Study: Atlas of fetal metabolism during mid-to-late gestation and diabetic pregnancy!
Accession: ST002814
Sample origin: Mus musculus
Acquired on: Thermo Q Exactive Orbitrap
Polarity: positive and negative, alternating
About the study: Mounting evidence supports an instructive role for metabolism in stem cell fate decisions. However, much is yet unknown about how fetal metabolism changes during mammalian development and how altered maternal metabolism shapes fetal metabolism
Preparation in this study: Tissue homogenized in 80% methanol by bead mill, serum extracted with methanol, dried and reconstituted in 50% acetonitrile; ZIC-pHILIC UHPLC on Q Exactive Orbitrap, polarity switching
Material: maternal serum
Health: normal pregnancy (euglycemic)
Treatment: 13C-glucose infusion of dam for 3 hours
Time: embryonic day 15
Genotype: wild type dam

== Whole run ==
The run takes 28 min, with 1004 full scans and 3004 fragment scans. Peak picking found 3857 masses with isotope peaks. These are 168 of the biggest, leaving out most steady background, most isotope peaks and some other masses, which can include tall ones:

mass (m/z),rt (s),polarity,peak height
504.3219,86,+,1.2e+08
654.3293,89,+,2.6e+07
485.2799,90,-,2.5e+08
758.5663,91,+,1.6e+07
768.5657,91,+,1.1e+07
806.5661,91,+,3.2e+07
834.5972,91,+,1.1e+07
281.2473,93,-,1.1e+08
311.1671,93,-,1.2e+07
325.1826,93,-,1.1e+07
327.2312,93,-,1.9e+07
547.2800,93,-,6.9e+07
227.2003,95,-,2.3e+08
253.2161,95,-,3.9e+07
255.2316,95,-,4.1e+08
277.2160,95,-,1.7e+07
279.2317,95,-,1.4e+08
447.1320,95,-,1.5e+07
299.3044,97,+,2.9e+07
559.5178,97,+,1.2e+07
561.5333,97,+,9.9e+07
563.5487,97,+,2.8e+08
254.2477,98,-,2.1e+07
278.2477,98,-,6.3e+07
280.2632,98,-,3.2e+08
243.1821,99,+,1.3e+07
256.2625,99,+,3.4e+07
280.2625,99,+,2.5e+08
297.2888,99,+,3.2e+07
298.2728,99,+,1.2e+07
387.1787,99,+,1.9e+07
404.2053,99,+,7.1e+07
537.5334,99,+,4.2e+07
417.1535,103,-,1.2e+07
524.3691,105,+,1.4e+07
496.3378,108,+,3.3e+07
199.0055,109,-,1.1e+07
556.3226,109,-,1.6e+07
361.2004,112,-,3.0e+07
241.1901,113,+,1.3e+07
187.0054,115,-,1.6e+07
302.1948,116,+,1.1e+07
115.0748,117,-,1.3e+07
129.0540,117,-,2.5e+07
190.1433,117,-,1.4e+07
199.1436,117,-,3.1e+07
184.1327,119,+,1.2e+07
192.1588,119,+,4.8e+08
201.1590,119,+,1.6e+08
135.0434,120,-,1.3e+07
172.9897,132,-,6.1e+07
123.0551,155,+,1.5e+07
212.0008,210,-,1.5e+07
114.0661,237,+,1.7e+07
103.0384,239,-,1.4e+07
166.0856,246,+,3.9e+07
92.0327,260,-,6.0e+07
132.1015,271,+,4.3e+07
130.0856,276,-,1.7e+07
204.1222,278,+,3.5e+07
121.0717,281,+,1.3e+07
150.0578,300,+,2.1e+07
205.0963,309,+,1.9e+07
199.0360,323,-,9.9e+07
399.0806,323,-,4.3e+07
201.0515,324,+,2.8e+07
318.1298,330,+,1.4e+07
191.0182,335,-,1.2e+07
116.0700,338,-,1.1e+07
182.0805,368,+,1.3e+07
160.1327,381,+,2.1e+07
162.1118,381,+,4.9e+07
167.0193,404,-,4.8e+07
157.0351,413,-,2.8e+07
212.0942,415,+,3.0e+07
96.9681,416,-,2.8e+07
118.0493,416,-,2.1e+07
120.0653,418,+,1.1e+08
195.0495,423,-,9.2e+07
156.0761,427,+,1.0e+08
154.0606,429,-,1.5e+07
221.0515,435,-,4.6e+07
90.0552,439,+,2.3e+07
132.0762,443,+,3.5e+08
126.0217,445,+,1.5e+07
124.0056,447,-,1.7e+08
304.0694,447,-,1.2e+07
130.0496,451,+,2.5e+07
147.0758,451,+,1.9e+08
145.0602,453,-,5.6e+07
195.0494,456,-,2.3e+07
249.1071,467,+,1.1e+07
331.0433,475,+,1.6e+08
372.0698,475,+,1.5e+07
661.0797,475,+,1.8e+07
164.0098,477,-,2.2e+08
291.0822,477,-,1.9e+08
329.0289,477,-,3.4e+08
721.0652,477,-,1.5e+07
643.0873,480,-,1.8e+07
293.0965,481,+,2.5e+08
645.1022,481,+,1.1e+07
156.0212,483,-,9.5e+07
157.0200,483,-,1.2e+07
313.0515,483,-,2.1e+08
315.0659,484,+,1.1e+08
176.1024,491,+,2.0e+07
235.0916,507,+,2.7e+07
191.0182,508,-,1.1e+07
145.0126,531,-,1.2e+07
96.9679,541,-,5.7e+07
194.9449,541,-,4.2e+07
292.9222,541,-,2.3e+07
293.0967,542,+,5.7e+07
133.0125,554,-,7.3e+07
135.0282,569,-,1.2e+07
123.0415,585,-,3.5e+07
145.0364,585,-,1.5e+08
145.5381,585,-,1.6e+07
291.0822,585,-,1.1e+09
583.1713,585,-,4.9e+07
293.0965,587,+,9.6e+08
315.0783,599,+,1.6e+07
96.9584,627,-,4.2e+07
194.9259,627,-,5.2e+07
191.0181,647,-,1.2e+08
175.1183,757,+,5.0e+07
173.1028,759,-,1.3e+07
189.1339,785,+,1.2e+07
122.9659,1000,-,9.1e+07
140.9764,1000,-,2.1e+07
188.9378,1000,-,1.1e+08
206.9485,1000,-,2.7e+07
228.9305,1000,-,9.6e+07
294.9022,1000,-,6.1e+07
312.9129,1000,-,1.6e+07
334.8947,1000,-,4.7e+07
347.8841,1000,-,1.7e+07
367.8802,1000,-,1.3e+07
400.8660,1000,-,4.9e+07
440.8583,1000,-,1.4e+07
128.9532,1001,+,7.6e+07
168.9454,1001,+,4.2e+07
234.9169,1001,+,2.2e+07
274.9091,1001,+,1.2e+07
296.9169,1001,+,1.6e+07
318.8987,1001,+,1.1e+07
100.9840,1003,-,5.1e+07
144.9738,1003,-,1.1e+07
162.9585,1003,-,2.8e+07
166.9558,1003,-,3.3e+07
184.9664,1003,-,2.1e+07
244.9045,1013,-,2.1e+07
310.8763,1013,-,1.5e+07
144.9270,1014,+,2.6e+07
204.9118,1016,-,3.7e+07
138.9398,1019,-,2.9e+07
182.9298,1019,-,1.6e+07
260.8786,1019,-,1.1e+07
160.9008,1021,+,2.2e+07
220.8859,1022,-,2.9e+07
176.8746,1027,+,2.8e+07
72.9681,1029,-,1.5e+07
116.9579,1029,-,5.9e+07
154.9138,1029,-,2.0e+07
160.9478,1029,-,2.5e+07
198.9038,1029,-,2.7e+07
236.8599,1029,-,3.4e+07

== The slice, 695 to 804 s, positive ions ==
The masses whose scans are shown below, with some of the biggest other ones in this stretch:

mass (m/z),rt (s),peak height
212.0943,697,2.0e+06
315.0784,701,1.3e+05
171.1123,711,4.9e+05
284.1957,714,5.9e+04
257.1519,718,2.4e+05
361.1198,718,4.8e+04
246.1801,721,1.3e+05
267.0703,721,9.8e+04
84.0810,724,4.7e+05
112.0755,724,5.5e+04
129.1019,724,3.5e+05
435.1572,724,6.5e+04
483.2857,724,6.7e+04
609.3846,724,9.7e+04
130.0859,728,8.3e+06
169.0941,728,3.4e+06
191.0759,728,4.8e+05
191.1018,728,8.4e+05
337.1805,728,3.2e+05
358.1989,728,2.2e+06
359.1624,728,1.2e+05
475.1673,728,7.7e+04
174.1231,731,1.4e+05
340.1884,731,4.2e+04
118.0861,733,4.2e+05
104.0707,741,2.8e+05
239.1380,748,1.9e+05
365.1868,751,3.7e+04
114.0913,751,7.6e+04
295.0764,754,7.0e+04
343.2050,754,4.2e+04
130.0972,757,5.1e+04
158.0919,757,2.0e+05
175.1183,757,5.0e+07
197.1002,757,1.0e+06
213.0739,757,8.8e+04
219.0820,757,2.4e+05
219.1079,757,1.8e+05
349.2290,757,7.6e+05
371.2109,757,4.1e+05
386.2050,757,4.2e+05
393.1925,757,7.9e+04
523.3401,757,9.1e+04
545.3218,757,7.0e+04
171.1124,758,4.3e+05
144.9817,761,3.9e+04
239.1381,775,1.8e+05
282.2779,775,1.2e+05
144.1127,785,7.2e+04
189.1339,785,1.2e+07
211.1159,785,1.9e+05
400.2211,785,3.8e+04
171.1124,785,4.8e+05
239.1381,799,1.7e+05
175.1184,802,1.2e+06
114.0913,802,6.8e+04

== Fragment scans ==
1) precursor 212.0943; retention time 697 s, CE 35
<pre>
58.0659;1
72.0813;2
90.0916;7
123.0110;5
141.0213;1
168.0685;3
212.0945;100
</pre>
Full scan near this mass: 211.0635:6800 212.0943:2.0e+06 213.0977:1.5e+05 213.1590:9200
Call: The ion is C7H18NO4S+. Class: Organic sulfonic acids and derivatives.
Fragment ions: m/z 212.0945 C7H18NO4S+ (precursor); m/z 168.0685 C5H14NO3S+; m/z 141.0213 C3H9O4S+; m/z 123.0110 C3H7O3S+; m/z 90.0916 C4H12NO+; m/z 72.0813 C4H10N+; m/z 58.0659 C3H8N+

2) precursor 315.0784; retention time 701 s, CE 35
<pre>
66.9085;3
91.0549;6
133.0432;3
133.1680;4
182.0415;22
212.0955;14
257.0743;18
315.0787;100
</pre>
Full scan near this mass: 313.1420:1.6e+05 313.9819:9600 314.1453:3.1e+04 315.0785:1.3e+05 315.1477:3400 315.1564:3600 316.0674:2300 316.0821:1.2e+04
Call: EDTA, O=C(O)CN(CCN(CC(=O)O)CC(=O)O)CC(=O)O or a close isomer (C10H16N2O8, [M+Na]+). Class: Carboxylic acids and derivatives.
Fragment ions: m/z 315.0787 C10H16N2NaO8+ (precursor); m/z 257.0743 C8H14N2NaO6+; m/z 182.0415 C6H9NNaO4+; m/z 91.0549 C7H7+
Structure candidates for C10H16N2O8 [M+Na]+, most likely first: 0.37 EDTA, O=C(O)CN(CCN(CC(=O)O)CC(=O)O)CC(=O)O; 0.07 O=CC(O)N(CCN(CC(=O)O)CC(=O)O)CC(=O)O; 0.04 CC(N(CC(=O)O)CC(=O)O)N(CC(=O)O)CC(=O)O; 0.03 C=COON(CCN(CC(=O)O)CC(=O)O)OOC=C; 0.49 other

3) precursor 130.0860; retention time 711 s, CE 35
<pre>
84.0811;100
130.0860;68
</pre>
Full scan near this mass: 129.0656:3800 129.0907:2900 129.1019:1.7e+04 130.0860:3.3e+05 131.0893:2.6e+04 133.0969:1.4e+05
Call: Ion C6H12NO2+, likely [M+H]+ of C6H11NO2; structure open. Class: Carboxylic acids and derivatives.
Fragment ions: m/z 130.0860 C6H12NO2+ (precursor); m/z 84.0811 C5H10N+
Structure candidates for C6H11NO2 [M+H]+, most likely first: 0.15 Pipecolic acid, O=C(O)C1CCCCN1; 0.85 other

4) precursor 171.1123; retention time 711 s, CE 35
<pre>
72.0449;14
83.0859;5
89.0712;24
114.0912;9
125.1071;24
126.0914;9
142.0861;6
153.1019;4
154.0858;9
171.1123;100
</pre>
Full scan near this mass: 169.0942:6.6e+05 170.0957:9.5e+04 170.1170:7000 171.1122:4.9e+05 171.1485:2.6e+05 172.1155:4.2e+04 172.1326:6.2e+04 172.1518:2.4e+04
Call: The ion is C8H15N2O2+.
Fragment ions: m/z 171.1123 C8H15N2O2+ (precursor); m/z 154.0858 C8H12NO2+; m/z 153.1019 C8H13N2O+; m/z 142.0861 C7H12NO2+; m/z 126.0914 C7H12NO+; m/z 125.1071 C7H13N2+; m/z 114.0912 C6H12NO+; m/z 89.0712 C3H9N2O+; m/z 83.0859 C6H11+; m/z 72.0449 C3H6NO+
Structure candidates for C8H14N2O2 [M+H]+, most likely first: 0.10 1,5-diazecane-2,6-dione, O=C1CCCCNC(=O)CCN1; 0.90 other

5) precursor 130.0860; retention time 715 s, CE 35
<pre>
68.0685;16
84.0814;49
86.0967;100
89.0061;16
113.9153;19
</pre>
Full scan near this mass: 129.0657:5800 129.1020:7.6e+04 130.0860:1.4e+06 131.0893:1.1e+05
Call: The ion is C6H12NO2+.
Fragment ions: m/z 86.0967 C5H12N+; m/z 84.0814 C5H10N+

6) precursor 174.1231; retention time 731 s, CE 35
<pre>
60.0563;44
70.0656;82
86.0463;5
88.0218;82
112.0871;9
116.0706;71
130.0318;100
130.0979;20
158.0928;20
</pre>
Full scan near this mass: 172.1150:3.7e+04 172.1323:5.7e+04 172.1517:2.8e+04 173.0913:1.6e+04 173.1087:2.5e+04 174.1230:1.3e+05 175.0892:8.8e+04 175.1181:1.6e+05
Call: Ion C7H16N3O2+, likely [M+H]+ of C7H15N3O2; structure open.
Fragment ions: m/z 158.0928 C6H12N3O2+; m/z 130.0979 C5H12N3O+; m/z 116.0706 C5H10NO2+; m/z 112.0871 C5H10N3+; m/z 70.0656 C4H8N+
Structure candidates for C7H15N3O2 [M+H]+, most likely first: 0.24 NIO, CC(=N)NCCCC(N)C(=O)O; 0.76 other

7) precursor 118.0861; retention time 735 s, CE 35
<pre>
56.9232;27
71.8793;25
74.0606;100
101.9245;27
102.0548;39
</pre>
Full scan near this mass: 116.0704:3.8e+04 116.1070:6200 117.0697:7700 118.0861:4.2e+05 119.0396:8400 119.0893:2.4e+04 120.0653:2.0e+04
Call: The ion is C5H12NO2+.
Fragment ions: m/z 102.0548 C4H8NO2+; m/z 74.0606 C3H8NO+

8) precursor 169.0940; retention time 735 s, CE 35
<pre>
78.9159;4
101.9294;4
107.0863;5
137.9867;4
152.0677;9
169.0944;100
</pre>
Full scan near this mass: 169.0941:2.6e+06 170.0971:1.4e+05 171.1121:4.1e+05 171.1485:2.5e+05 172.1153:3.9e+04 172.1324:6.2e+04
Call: The ion is C6H14N2NaO2+. This scan alone may not settle the call.

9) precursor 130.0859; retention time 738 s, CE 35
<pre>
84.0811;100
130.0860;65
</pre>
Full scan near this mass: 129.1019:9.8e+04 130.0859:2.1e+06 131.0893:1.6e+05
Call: Ion C6H12NO2+, likely [M+H]+ of C6H11NO2; structure open. Class: Carboxylic acids and derivatives.
Fragment ions: m/z 130.0860 C6H12NO2+ (precursor); m/z 84.0811 C5H10N+

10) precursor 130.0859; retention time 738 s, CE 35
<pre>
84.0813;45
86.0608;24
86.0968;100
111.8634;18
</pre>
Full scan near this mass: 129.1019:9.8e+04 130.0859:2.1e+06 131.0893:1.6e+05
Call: The ion is C6H12NO2+.
Fragment ions: m/z 86.0968 C5H12N+; m/z 86.0608 C4H8NO+; m/z 84.0813 C5H10N+

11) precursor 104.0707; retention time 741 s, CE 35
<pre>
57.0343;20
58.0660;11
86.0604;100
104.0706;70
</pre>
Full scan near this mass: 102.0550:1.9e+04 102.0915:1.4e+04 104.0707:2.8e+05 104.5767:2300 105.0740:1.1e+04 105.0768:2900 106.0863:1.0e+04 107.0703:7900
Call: Tentatively 3-aminoisobutanoic acid, CC(CN)C(=O)O (C4H9NO2, [M+H]+).
Fragment ions: m/z 104.0706 C4H10NO2+ (precursor); m/z 86.0604 C4H8NO+; m/z 58.0660 C3H8N+; m/z 57.0343 C3H5O+
Structure candidates for C4H9NO2 [M+H]+, most likely first: 0.62 3-aminoisobutanoic acid, CC(CN)C(=O)O; 0.38 other

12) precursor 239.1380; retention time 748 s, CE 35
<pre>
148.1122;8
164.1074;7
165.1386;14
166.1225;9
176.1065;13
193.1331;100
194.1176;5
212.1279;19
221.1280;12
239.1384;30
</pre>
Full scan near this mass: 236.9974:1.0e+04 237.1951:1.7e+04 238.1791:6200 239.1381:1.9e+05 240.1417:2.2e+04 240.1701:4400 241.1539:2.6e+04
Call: The ion is C12H19N2O3+.
Fragment ions: m/z 239.1384 C12H19N2O3+ (precursor); m/z 221.1280 C12H17N2O2+; m/z 212.1279 C11H18NO3+; m/z 194.1176 C11H16NO2+; m/z 193.1331 C11H17N2O+; m/z 176.1065 C11H14NO+; m/z 166.1225 C10H16NO+; m/z 165.1386 C10H17N2+; m/z 164.1074 C10H14NO+; m/z 148.1122 C10H14N+
Structure candidates for C12H18N2O3 [M+H]+, most likely first: 0.04 O=C(O)C1C2CNCC(C2)C2CCCC(=O)N21; 0.04 2-amino-6-(2-formyl-5-methylpyrrol-1-yl)hexanoic acid, Cc1ccc(C=O)n1CCCCC(N)C(=O)O (in silico); 0.03 O=C(O)C1CC2(CN1)CC1(CCCC1)NC2=O; 0.89 other

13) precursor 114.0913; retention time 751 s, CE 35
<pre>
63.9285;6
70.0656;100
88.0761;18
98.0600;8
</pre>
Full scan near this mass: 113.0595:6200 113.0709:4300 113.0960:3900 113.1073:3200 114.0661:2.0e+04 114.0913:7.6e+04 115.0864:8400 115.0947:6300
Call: The ion is C6H12NO+.
Fragment ions: m/z 98.0600 C5H8NO+; m/z 88.0761 C4H10NO+; m/z 70.0656 C4H8N+
Structure candidates for C6H11NO [M+H]+, most likely first: 0.26 2,4,5-trimethyl-2,5-dihydro-1,3-oxazole, CC1=NC(C)OC1C; 0.74 other

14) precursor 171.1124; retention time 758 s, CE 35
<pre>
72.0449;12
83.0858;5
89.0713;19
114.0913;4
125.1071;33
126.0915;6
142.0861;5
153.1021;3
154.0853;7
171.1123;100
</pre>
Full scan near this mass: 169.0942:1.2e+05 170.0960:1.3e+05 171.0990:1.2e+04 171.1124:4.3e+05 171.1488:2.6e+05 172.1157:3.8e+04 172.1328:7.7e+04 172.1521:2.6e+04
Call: The ion is C8H15N2O2+.
Fragment ions: m/z 171.1123 C8H15N2O2+ (precursor); m/z 154.0853 C8H12NO2+; m/z 153.1021 C8H13N2O+; m/z 142.0861 C7H12NO2+; m/z 126.0915 C7H12NO+; m/z 125.1071 C7H13N2+; m/z 114.0913 C6H12NO+; m/z 89.0713 C3H9N2O+; m/z 83.0858 C6H11+; m/z 72.0449 C3H6NO+
Structure candidates for C8H14N2O2 [M+H]+, most likely first: 0.10 1,5-diazecane-2,6-dione, O=C1CCCCNC(=O)CCN1; 0.90 other

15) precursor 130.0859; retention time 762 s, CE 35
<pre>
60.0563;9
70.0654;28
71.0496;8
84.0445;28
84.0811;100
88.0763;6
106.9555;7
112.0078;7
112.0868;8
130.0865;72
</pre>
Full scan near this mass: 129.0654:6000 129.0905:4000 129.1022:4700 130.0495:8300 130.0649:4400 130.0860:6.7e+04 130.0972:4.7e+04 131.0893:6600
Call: The ion is C6H12NO2+. Class: Carboxylic acids and derivatives. Possibly formed in the source.
Fragment ions: m/z 130.0865 C6H12NO2+ (precursor); m/z 88.0763 C4H10NO+; m/z 84.0811 C5H10N+; m/z 84.0445 C4H6NO+; m/z 71.0496 C4H7O+; m/z 70.0654 C4H8N+

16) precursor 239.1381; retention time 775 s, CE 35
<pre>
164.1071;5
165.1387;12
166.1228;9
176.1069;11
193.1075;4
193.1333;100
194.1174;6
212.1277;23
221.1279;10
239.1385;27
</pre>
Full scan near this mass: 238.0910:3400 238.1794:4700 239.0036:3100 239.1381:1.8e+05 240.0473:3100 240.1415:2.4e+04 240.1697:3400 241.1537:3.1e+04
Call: The ion is C12H19N2O3+. Class: Carboxylic acids and derivatives.
Fragment ions: m/z 239.1385 C12H19N2O3+ (precursor); m/z 221.1279 C12H17N2O2+; m/z 212.1277 C11H18NO3+; m/z 194.1174 C11H16NO2+; m/z 193.1333 C11H17N2O+; m/z 176.1069 C11H14NO+; m/z 166.1228 C10H16NO+; m/z 165.1387 C10H17N2+; m/z 164.1071 C10H14NO+
Structure candidates for C12H18N2O3 [M+H]+, most likely first: 0.04 O=C(O)C1C2CNCC(C2)C2CCCC(=O)N21; 0.04 2-amino-6-(2-formyl-5-methylpyrrol-1-yl)hexanoic acid, Cc1ccc(C=O)n1CCCCC(N)C(=O)O (in silico); 0.03 O=C(O)C1CC2(CN1)CC1(CCCC1)NC2=O; 0.89 other

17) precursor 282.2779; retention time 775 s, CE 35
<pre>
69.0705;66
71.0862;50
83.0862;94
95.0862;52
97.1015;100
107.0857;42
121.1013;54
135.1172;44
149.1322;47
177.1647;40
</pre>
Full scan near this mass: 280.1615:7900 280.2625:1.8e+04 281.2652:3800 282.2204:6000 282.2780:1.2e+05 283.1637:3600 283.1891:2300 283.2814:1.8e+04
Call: The ion is C18H36NO+. Class: Fatty Acyls.
Fragment ions: m/z 149.1322 C11H17+; m/z 135.1172 C10H15+; m/z 121.1013 C9H13+; m/z 107.0857 C8H11+; m/z 97.1015 C7H13+; m/z 95.0862 C7H11+; m/z 83.0862 C6H11+; m/z 71.0862 C5H11+; m/z 69.0705 C5H9+

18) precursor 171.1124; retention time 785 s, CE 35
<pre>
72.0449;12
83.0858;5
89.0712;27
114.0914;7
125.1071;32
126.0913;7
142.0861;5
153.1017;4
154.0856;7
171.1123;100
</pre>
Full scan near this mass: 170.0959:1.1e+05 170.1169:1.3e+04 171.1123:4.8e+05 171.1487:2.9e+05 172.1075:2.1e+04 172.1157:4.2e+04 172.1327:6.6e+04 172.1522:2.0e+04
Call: The ion is C8H15N2O2+.
Fragment ions: m/z 171.1123 C8H15N2O2+ (precursor); m/z 154.0856 C8H12NO2+; m/z 153.1017 C8H13N2O+; m/z 142.0861 C7H12NO2+; m/z 126.0913 C7H12NO+; m/z 125.1071 C7H13N2+; m/z 114.0914 C6H12NO+; m/z 89.0712 C3H9N2O+; m/z 83.0858 C6H11+; m/z 72.0449 C3H6NO+
Structure candidates for C8H14N2O2 [M+H]+, most likely first: 0.10 1,5-diazecane-2,6-dione, O=C1CCCCNC(=O)CCN1; 0.90 other

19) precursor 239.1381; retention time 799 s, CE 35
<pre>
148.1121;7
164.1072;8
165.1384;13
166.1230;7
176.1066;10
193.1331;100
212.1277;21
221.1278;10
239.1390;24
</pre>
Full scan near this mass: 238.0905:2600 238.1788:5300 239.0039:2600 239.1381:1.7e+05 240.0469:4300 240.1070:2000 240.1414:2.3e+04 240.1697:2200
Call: The ion is C12H19N2O3+. Class: Carboxylic acids and derivatives.
Fragment ions: m/z 239.1390 C12H19N2O3+ (precursor); m/z 221.1278 C12H17N2O2+; m/z 212.1277 C11H18NO3+; m/z 193.1331 C11H17N2O+; m/z 176.1066 C11H14NO+; m/z 166.1230 C10H16NO+; m/z 165.1384 C10H17N2+; m/z 164.1072 C10H14NO+; m/z 148.1121 C10H14N+
Structure candidates for C12H18N2O3 [M+H]+, most likely first: 0.04 O=C(O)C1C2CNCC(C2)C2CCCC(=O)N21; 0.04 2-amino-6-(2-formyl-5-methylpyrrol-1-yl)hexanoic acid, Cc1ccc(C=O)n1CCCCC(N)C(=O)O (in silico); 0.03 O=C(O)C1CC2(CN1)CC1(CCCC1)NC2=O; 0.89 other

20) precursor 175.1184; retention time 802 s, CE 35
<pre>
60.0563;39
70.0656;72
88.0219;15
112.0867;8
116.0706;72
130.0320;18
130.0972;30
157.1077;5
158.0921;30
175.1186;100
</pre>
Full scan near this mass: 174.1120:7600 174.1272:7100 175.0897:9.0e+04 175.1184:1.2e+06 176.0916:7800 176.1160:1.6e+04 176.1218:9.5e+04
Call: [M+H]+ of Arginine (C6H14N4O2); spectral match. N=C(N)NCCCC(N)C(=O)O. Class: Carboxylic acids and derivatives.
Fragment ions: m/z 175.1186 C6H15N4O2+ (precursor); m/z 158.0921 C6H12N3O2+; m/z 157.1077 C6H13N4O+; m/z 130.0972 C5H12N3O+; m/z 116.0706 C5H10NO2+ from *CCCC(N)C(=O)O; m/z 112.0867 C5H10N3+; m/z 70.0656 C4H8N+

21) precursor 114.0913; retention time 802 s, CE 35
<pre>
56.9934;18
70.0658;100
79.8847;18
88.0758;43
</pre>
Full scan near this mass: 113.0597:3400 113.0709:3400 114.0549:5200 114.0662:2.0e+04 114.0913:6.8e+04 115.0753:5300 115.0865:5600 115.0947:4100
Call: The ion is C6H12NO+.
Fragment ions: m/z 88.0758 C4H10NO+; m/z 70.0658 C4H8N+
Structure candidates for C6H11NO [M+H]+, most likely first: 0.26 2,4,5-trimethyl-2,5-dihydro-1,3-oxazole, CC1=NC(C)OC1C; 0.74 other

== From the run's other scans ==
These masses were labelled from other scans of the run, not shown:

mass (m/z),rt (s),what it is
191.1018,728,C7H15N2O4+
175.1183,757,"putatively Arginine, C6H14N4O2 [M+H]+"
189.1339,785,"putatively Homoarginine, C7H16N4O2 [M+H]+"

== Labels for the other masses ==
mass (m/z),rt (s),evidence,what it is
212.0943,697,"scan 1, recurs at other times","C7H18NO4S+ (perhaps background, or a peak's tail)"
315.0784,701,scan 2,"EDTA or an isomer, C10H16N2O8 [M+Na]+, usually a lab contaminant"
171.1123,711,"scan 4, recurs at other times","C8H15N2O2+ (perhaps background, or a peak's tail)"
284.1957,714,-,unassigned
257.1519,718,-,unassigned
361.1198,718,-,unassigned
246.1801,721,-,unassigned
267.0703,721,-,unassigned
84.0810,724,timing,probably an in-source fragment of the molecule that gives 130.0859 (C6H11NO2)
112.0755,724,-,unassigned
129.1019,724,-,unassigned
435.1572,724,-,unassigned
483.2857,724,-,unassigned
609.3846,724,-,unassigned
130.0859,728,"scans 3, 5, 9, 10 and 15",probably C6H11NO2 [M+H]+
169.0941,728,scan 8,probably C6H14N2NaO2+
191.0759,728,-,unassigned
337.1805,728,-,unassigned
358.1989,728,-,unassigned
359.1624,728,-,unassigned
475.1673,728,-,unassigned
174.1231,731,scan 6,probably C7H15N3O2 [M+H]+
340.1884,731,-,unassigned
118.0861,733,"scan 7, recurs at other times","C5H12NO2+ (perhaps background, or a peak's tail)"
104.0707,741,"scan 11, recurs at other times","tentatively 3-aminoisobutanoic acid, C4H9NO2 [M+H]+ (perhaps background, or a peak's tail)"
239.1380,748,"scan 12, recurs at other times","C12H19N2O3+ (perhaps background, or a peak's tail)"
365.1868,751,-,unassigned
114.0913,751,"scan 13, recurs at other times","C6H12NO+ (perhaps background, or a peak's tail)"
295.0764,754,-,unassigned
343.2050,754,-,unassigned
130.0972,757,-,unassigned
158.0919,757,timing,probably [M+H-NH3]+ of the molecule that gives 175.1183 (putatively Arginine)
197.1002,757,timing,probably [M+Na]+ of the molecule that gives 175.1183 (putatively Arginine)
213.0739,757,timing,probably [M+K]+ of the molecule that gives 175.1183 (putatively Arginine)
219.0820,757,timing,probably [M+2Na-H]+ of the molecule that gives 175.1183 (putatively Arginine)
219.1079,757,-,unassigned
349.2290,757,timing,probably [2M+H]+ of the molecule that gives 175.1183 (putatively Arginine)
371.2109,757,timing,probably [2M+Na]+ of the molecule that gives 175.1183 (putatively Arginine)
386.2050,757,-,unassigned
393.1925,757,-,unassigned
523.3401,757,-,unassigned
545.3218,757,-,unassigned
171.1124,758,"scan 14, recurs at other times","C8H15N2O2+ (perhaps background, or a peak's tail)"
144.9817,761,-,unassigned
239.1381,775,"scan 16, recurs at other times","C12H19N2O3+ (perhaps background, or a peak's tail)"
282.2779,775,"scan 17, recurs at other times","C18H36NO+ (perhaps background, or a peak's tail)"
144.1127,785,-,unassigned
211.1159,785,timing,probably [M+Na]+ of the molecule that gives 189.1339 (putatively Homoarginine)
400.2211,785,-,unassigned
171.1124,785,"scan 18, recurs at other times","C8H15N2O2+ (perhaps background, or a peak's tail)"
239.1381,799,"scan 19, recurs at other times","C12H19N2O3+ (perhaps background, or a peak's tail)"
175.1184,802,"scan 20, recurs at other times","putatively Arginine, C6H14N4O2 [M+H]+ (perhaps background, or a peak's tail)"
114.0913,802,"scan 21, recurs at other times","C6H12NO+ (perhaps background, or a peak's tail)"

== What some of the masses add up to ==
- At 728 s, 2 masses probably come from one molecule, C6H11NO2: 130.0859 [M+H]+ and 84.0810 fragment.
- At 757 s, 7 masses probably come from one molecule, putatively Arginine (C6H14N4O2): 175.1183 [M+H]+, 197.1002 [M+Na]+, 213.0739 [M+K]+, 219.0820 [M+2Na-H]+, 349.2290 [2M+H]+, 371.2109 [2M+Na]+ and 158.0919 [M+H-NH3]+.
- At 785 s, 2 masses probably come from one molecule, putatively Homoarginine (C7H16N4O2): 189.1339 [M+H]+ and 211.1159 [M+Na]+.